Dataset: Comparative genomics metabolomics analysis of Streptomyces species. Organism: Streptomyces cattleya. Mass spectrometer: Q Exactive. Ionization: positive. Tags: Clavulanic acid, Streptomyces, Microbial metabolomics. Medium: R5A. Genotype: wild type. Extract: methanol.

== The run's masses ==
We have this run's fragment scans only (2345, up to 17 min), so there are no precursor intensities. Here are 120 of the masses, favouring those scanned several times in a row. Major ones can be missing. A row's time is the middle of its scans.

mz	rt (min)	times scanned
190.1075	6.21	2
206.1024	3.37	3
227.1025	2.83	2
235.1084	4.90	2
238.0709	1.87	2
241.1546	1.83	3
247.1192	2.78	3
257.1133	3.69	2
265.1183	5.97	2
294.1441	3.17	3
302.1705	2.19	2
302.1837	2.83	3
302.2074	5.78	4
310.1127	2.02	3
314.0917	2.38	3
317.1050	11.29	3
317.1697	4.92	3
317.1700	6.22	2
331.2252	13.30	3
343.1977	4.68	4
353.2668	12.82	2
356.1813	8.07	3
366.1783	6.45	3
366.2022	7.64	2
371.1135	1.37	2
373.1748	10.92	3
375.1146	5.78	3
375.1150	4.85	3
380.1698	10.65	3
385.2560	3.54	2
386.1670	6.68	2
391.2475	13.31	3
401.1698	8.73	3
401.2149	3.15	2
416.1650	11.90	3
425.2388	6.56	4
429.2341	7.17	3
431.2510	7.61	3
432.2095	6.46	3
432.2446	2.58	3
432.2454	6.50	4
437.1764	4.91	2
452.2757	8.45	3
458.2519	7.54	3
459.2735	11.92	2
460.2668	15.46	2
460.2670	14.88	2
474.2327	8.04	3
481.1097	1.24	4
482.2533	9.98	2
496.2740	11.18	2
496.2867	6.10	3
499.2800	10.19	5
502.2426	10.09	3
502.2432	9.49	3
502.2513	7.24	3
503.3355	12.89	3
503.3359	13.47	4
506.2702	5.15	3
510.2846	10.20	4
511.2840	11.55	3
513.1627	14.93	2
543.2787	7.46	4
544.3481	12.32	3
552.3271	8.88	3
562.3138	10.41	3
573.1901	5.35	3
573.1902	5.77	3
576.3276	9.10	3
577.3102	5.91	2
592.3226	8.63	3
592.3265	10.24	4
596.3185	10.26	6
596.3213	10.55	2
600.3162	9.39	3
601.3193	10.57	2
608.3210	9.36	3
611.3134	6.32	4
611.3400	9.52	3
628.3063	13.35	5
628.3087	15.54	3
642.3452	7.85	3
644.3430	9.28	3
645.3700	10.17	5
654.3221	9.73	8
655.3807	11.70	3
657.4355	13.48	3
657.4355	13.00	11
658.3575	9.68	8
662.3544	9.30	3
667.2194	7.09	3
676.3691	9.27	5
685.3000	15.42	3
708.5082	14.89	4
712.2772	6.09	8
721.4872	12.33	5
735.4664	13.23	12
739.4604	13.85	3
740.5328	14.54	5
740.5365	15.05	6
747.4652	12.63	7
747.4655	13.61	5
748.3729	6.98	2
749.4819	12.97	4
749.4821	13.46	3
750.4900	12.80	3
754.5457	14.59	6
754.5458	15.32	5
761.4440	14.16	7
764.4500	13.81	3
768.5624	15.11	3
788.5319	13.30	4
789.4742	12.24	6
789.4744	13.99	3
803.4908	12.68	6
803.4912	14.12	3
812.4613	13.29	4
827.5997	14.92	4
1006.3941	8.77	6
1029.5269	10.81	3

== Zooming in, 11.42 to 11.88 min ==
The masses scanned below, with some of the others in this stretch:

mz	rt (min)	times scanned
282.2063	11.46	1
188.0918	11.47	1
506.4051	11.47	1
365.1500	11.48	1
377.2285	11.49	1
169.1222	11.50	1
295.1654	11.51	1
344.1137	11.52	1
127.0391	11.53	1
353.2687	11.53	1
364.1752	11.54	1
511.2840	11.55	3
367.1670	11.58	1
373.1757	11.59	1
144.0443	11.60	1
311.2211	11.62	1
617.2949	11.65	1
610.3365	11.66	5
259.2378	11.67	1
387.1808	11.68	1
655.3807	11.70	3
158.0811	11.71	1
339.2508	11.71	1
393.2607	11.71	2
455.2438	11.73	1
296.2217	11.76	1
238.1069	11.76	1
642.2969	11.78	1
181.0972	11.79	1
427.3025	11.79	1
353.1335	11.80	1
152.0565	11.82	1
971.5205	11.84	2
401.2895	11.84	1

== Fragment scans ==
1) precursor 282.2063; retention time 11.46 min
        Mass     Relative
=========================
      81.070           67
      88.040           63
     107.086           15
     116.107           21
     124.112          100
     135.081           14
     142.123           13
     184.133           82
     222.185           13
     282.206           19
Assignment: C16H28NO3+; most likely C16H27NO3 as [M+H]+. No structure assigned. Likely class: Carboxylic acids and derivatives.

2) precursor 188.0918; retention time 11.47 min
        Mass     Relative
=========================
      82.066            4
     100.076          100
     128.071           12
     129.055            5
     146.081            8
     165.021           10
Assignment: C8H14NO4+; most likely C8H13NO4 as [M+H]+. No structure assigned. Likely class: Carboxylic acids and derivatives.
Structure candidates for C8H13NO4 [M+H]+, most likely first:
  6-acetamido-2-oxohexanoic acid, CC(=O)NCCCCC(=O)C(=O)O: 0.11
  2-acetamido-6-oxohexanoic acid, CC(=O)NC(CCCC=O)C(=O)O: 0.05
  other: 0.84

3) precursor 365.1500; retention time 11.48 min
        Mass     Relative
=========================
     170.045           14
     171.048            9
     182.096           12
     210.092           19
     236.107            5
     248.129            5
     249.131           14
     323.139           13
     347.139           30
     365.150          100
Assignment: Mass differences fit C2H2O to 323.139, C5H7NO3 to 236.107. C21H21N2O4+; most likely C21H20N2O4 as [M+H]+. No structure assigned.

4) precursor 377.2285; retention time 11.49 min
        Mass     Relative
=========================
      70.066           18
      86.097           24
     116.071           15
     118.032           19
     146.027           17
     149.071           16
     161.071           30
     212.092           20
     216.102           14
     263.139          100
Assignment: Low-mass fragments fit 161.071 C9H9N2O+, 116.071 C5H10NO2+, 86.097 C5H12N+, 70.066 C4H8N+. Often a marker: 86.097 (leucine or isoleucine immonium), 70.066 (proline immonium); isomers are possible. Tentative formulas, best first: C17H33N2O7+ 0.17. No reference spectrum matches.

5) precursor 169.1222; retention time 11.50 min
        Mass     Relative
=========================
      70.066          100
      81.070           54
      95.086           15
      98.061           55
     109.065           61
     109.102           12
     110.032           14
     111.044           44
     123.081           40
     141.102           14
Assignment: Mass differences fit C2H6O to 123.081, C2H4O2 to 109.102. Low-mass fragments fit 123.081 C8H11O+, 111.044 C6H7O2+, 109.065 C7H9O+, 98.061 C5H8NO+, 81.070 C6H9+. No formula scored well. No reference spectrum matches.

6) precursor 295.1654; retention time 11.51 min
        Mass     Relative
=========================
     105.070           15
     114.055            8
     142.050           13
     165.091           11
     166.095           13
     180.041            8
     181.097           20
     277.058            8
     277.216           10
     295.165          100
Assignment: Low-mass fragments fit 142.050 C6H8NO3+, 114.055 C5H8NO2+, 105.070 C8H9+. Tentative formulas, best first: C15H23N2O4+ 0.38. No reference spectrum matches.

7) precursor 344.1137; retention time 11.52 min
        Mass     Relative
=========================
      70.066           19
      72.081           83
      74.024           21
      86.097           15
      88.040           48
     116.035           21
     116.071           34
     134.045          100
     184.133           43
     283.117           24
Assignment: Low-mass fragments fit 116.071 C5H10NO2+, 116.035 C4H6NO3+, 88.040 C3H6NO2+. No formula scored well. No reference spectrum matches.

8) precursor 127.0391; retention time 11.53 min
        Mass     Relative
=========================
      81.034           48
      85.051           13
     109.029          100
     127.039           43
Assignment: Composition C6H7O3+; not identified further.

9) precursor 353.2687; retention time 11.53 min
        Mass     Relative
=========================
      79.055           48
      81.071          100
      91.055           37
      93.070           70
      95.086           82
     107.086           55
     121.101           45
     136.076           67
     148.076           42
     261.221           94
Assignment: Low-mass fragments fit 136.076 C8H10NO+, 121.101 C9H13+, 107.086 C8H11+, 95.086 C7H11+, 93.070 C7H9+. Often a marker: 136.076 (tyrosine immonium); isomers are possible. No formula scored well. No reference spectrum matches.

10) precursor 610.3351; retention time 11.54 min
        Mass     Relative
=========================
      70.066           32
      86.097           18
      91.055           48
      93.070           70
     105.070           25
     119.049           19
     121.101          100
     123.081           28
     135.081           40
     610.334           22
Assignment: Ion formula probably C35H48NO8+.

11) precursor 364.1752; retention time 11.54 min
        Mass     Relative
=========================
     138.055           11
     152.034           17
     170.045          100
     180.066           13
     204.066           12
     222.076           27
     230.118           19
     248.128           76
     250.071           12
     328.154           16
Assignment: C19H26NO6+; most likely C19H25NO6 as [M+H]+. No structure assigned.

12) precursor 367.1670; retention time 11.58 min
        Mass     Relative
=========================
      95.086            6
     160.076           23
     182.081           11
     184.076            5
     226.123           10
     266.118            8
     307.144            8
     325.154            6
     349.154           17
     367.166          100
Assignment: Ion formula probably C21H23N2O4+.

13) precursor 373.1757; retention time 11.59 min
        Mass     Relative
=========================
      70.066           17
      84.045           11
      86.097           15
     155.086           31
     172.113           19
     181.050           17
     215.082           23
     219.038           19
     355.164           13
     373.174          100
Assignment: Low-mass fragments fit 172.113 C12H14N+, 155.086 C12H11+, 86.097 C5H12N+. Often a marker: 86.097 (leucine or isoleucine immonium); isomers are possible. No formula scored well. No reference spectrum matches.

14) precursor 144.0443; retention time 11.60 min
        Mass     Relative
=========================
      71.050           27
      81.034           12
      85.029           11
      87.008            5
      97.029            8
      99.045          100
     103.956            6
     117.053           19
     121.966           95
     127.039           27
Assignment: Ion formula probably C9H6NO+. The call may need more than this one scan. Some main peaks are unassigned, so the spectrum may be mixed.

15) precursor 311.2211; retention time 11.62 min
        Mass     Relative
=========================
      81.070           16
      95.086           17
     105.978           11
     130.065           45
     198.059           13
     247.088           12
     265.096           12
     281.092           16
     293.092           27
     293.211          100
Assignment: Mass differences fit H2O to 293.211. Ion formula probably C18H31O4+.

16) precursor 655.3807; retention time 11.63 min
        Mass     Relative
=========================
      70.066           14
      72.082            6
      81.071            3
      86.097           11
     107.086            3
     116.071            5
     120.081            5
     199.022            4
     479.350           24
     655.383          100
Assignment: Mass differences fit C6H8O6 to 479.350. Low-mass fragments fit 120.081 C8H10N+, 107.086 C8H11+, 86.097 C5H12N+. Often a marker: 120.081 (phenylalanine immonium), 86.097 (leucine or isoleucine immonium); isomers are possible. No formula scored well. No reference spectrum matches.

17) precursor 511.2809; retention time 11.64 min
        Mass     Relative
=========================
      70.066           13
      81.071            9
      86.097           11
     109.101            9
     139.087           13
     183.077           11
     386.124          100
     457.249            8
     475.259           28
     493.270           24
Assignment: Mass differences fit H2O to 493.270. C29H39N2O6+; most likely C29H38N2O6 as [M+H]+. No structure assigned. A better scan would help confirm this.

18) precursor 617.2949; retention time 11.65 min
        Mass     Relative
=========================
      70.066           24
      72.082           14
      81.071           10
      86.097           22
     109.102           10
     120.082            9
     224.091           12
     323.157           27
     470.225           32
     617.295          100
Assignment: C32H42N4NaO7+; most likely C32H42N4O7 as [M+Na]+. No structure assigned. Likely class: Carboxylic acids and derivatives.

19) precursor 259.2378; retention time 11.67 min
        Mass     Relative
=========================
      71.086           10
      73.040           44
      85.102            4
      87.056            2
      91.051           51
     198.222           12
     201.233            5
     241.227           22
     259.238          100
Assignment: Mass differences fit H2O to 241.227. C14H31N2O2+; most likely C14H30N2O2 as [M+H]+. No structure assigned.

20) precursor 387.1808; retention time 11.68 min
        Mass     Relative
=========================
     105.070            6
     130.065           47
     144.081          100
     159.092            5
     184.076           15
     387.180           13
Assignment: Low-mass fragments fit 159.092 C10H11N2+, 144.081 C10H10N+, 130.065 C9H8N+, 105.070 C8H9+. Often a marker: 130.065 (indole methylene); isomers are possible. Tentative formulas, best first: C23H23N4O2+ 0.62; C15H27N6O4S+ 0.25. Top candidate: [M+H]+ of C23H22N4O2. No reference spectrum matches.

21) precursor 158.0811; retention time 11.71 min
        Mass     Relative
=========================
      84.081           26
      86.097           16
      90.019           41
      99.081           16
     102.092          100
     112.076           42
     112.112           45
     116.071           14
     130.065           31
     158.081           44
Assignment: Mass differences fit C2H2O to 116.071, CH2O2 to 112.076, C5H8 to 90.019, C2H2O3 to 84.081. C7H12NO3+; most likely C7H11NO3 as [M+H]+. No structure assigned.

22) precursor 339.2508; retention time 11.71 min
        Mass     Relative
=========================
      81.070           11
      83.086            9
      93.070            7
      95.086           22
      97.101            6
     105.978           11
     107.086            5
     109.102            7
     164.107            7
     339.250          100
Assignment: Low-mass fragments fit 109.102 C8H13+, 97.101 C7H13+, 95.086 C7H11+, 93.070 C7H9+, 81.070 C6H9+. No formula scored well. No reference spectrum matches.

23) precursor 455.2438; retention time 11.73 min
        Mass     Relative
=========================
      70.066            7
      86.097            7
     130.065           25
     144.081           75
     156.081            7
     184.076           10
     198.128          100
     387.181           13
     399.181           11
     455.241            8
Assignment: C28H31N4O2+; most likely C28H30N4O2 as [M+H]+. No structure assigned. Likely class: Indoles and derivatives.
Structure candidates for C28H30N4O2 [M+H]+, most likely first:
  C=CC(C)(C)C12CC3C(=O)N4C(CC5(C)c6ccccc6NC45)C(=O)N3C1Nc1ccccc12 (in silico): 0.13
  CC(C)=CCC12CC3C(=O)N4C(CC5(C)c6ccccc6NC45)C(=O)N3C1Nc1ccccc12 (in silico): 0.05
  other: 0.82

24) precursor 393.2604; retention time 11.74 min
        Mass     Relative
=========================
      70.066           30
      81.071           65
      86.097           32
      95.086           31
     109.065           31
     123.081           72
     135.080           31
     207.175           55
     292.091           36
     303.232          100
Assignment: Low-mass fragments fit 135.080 C9H11O+, 123.081 C8H11O+, 109.065 C7H9O+, 95.086 C7H11+, 86.097 C5H12N+. No formula scored well. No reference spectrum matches.

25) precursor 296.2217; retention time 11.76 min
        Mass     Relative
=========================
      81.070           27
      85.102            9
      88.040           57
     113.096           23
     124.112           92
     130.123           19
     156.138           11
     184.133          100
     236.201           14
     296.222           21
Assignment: Composition C17H30NO3+; not identified further. Likely class: Carboxylic acids and derivatives.

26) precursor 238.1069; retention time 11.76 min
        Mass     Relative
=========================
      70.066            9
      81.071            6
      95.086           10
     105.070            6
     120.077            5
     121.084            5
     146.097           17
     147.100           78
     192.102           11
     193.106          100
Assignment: Mass differences fit CH2O2 to 192.102. C12H16NO4+; most likely C12H15NO4 as [M+H]+. No structure assigned. Some main peaks are unassigned, so the spectrum may be mixed.

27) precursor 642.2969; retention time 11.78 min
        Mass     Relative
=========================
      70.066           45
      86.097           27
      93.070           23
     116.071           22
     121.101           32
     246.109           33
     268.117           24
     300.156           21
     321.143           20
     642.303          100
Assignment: Low-mass fragments fit 121.101 C9H13+, 116.071 C5H10NO2+, 93.070 C7H9+, 86.097 C5H12N+. Often a marker: 86.097 (leucine or isoleucine immonium); isomers are possible. No formula scored well. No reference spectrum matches.

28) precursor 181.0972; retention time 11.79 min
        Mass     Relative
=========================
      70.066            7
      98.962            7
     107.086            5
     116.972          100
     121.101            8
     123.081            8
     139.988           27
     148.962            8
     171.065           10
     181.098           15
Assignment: Ion formula probably C9H13N2O2+. Some main peaks are unassigned, so the spectrum may be mixed.

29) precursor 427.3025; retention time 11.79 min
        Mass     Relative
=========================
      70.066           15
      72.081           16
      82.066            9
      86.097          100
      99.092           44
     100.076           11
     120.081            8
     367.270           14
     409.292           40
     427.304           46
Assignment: C20H38N6O4, [M+H]+: leupeptin or an isomer (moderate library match). CC(=O)NC(CC(C)C)C(=O)NC(CC(C)C)C(=O)NC(C=O)CCCN=C(N)N. Class: Organic acids and derivatives / Carboxylic acids and derivatives.

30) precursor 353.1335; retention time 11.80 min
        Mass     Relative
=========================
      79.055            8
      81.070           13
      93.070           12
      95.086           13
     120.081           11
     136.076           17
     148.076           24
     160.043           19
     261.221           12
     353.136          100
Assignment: Low-mass fragments fit 136.076 C8H10NO+, 120.081 C8H10N+, 95.086 C7H11+, 93.070 C7H9+, 81.070 C6H9+. Often a marker: 136.076 (tyrosine immonium), 120.081 (phenylalanine immonium); isomers are possible. No formula scored well. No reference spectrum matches.

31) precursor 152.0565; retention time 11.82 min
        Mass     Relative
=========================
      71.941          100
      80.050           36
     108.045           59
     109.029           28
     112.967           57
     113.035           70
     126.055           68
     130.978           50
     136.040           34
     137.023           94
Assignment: Low-mass fragments fit 113.035 C4H5N2O2+, 109.029 C6H5O2+. No formula scored well. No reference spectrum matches.

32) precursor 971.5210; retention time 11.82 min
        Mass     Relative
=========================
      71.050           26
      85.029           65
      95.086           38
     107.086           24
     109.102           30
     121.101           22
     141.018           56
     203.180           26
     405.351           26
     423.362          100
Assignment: C49H79O19+; most likely C49H78O19 as [M+H]+. No structure assigned.

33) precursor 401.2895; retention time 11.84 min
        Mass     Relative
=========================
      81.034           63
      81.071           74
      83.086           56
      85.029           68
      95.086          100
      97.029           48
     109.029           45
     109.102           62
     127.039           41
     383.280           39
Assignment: Best formula C22H40O6 as [M+H]+; not identified further.

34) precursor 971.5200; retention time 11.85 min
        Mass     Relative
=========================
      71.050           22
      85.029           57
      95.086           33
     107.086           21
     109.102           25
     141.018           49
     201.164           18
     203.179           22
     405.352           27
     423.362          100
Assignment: C49H79O19+; most likely C49H78O19 as [M+H]+. No structure assigned.

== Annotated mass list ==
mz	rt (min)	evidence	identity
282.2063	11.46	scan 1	probably C16H27NO3 [M+H]+
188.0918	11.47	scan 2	probably C8H13NO4 [M+H]+
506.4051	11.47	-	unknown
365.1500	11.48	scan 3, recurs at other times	probably C21H20N2O4 [M+H]+ (perhaps background, or a peak's tail)
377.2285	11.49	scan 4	unknown
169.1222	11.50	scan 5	unknown
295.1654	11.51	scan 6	unknown
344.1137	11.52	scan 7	unknown
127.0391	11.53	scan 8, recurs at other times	C6H7O3+ (perhaps background, or a peak's tail)
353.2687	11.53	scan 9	unknown
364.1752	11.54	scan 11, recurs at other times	probably C19H25NO6 [M+H]+ (perhaps background, or a peak's tail)
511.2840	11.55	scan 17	probably C29H38N2O6 [M+H]+
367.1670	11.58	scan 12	tentatively C21H23N2O4+
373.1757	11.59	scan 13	unknown
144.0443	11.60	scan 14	tentatively C9H6NO+ (the spectrum may be mixed)
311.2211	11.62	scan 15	tentatively C18H31O4+
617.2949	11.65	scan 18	probably C32H42N4O7 [M+Na]+
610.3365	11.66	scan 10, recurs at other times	tentatively C35H48NO8+ (perhaps background, or a peak's tail)
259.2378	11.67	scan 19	probably C14H30N2O2 [M+H]+
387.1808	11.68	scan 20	unknown
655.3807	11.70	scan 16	unknown
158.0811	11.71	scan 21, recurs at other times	probably C7H11NO3 [M+H]+ (perhaps background, or a peak's tail)
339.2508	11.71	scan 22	unknown
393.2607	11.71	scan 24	unknown
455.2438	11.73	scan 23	probably C28H30N4O2 [M+H]+
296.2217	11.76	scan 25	C17H30NO3+
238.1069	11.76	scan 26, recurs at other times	probably C12H15NO4 [M+H]+ (the spectrum may be mixed) (perhaps background, or a peak's tail)
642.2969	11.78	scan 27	unknown
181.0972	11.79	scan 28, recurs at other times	tentatively C9H13N2O2+ (the spectrum may be mixed) (perhaps background, or a peak's tail)
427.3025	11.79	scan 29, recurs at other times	tentatively leupeptin or an isomer, C20H38N6O4 [M+H]+ (perhaps background, or a peak's tail)
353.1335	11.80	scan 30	unknown
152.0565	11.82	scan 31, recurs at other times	unknown (perhaps background, or a peak's tail)
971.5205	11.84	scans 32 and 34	probably C49H78O19 [M+H]+
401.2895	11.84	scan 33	probably C22H40O6 [M+H]+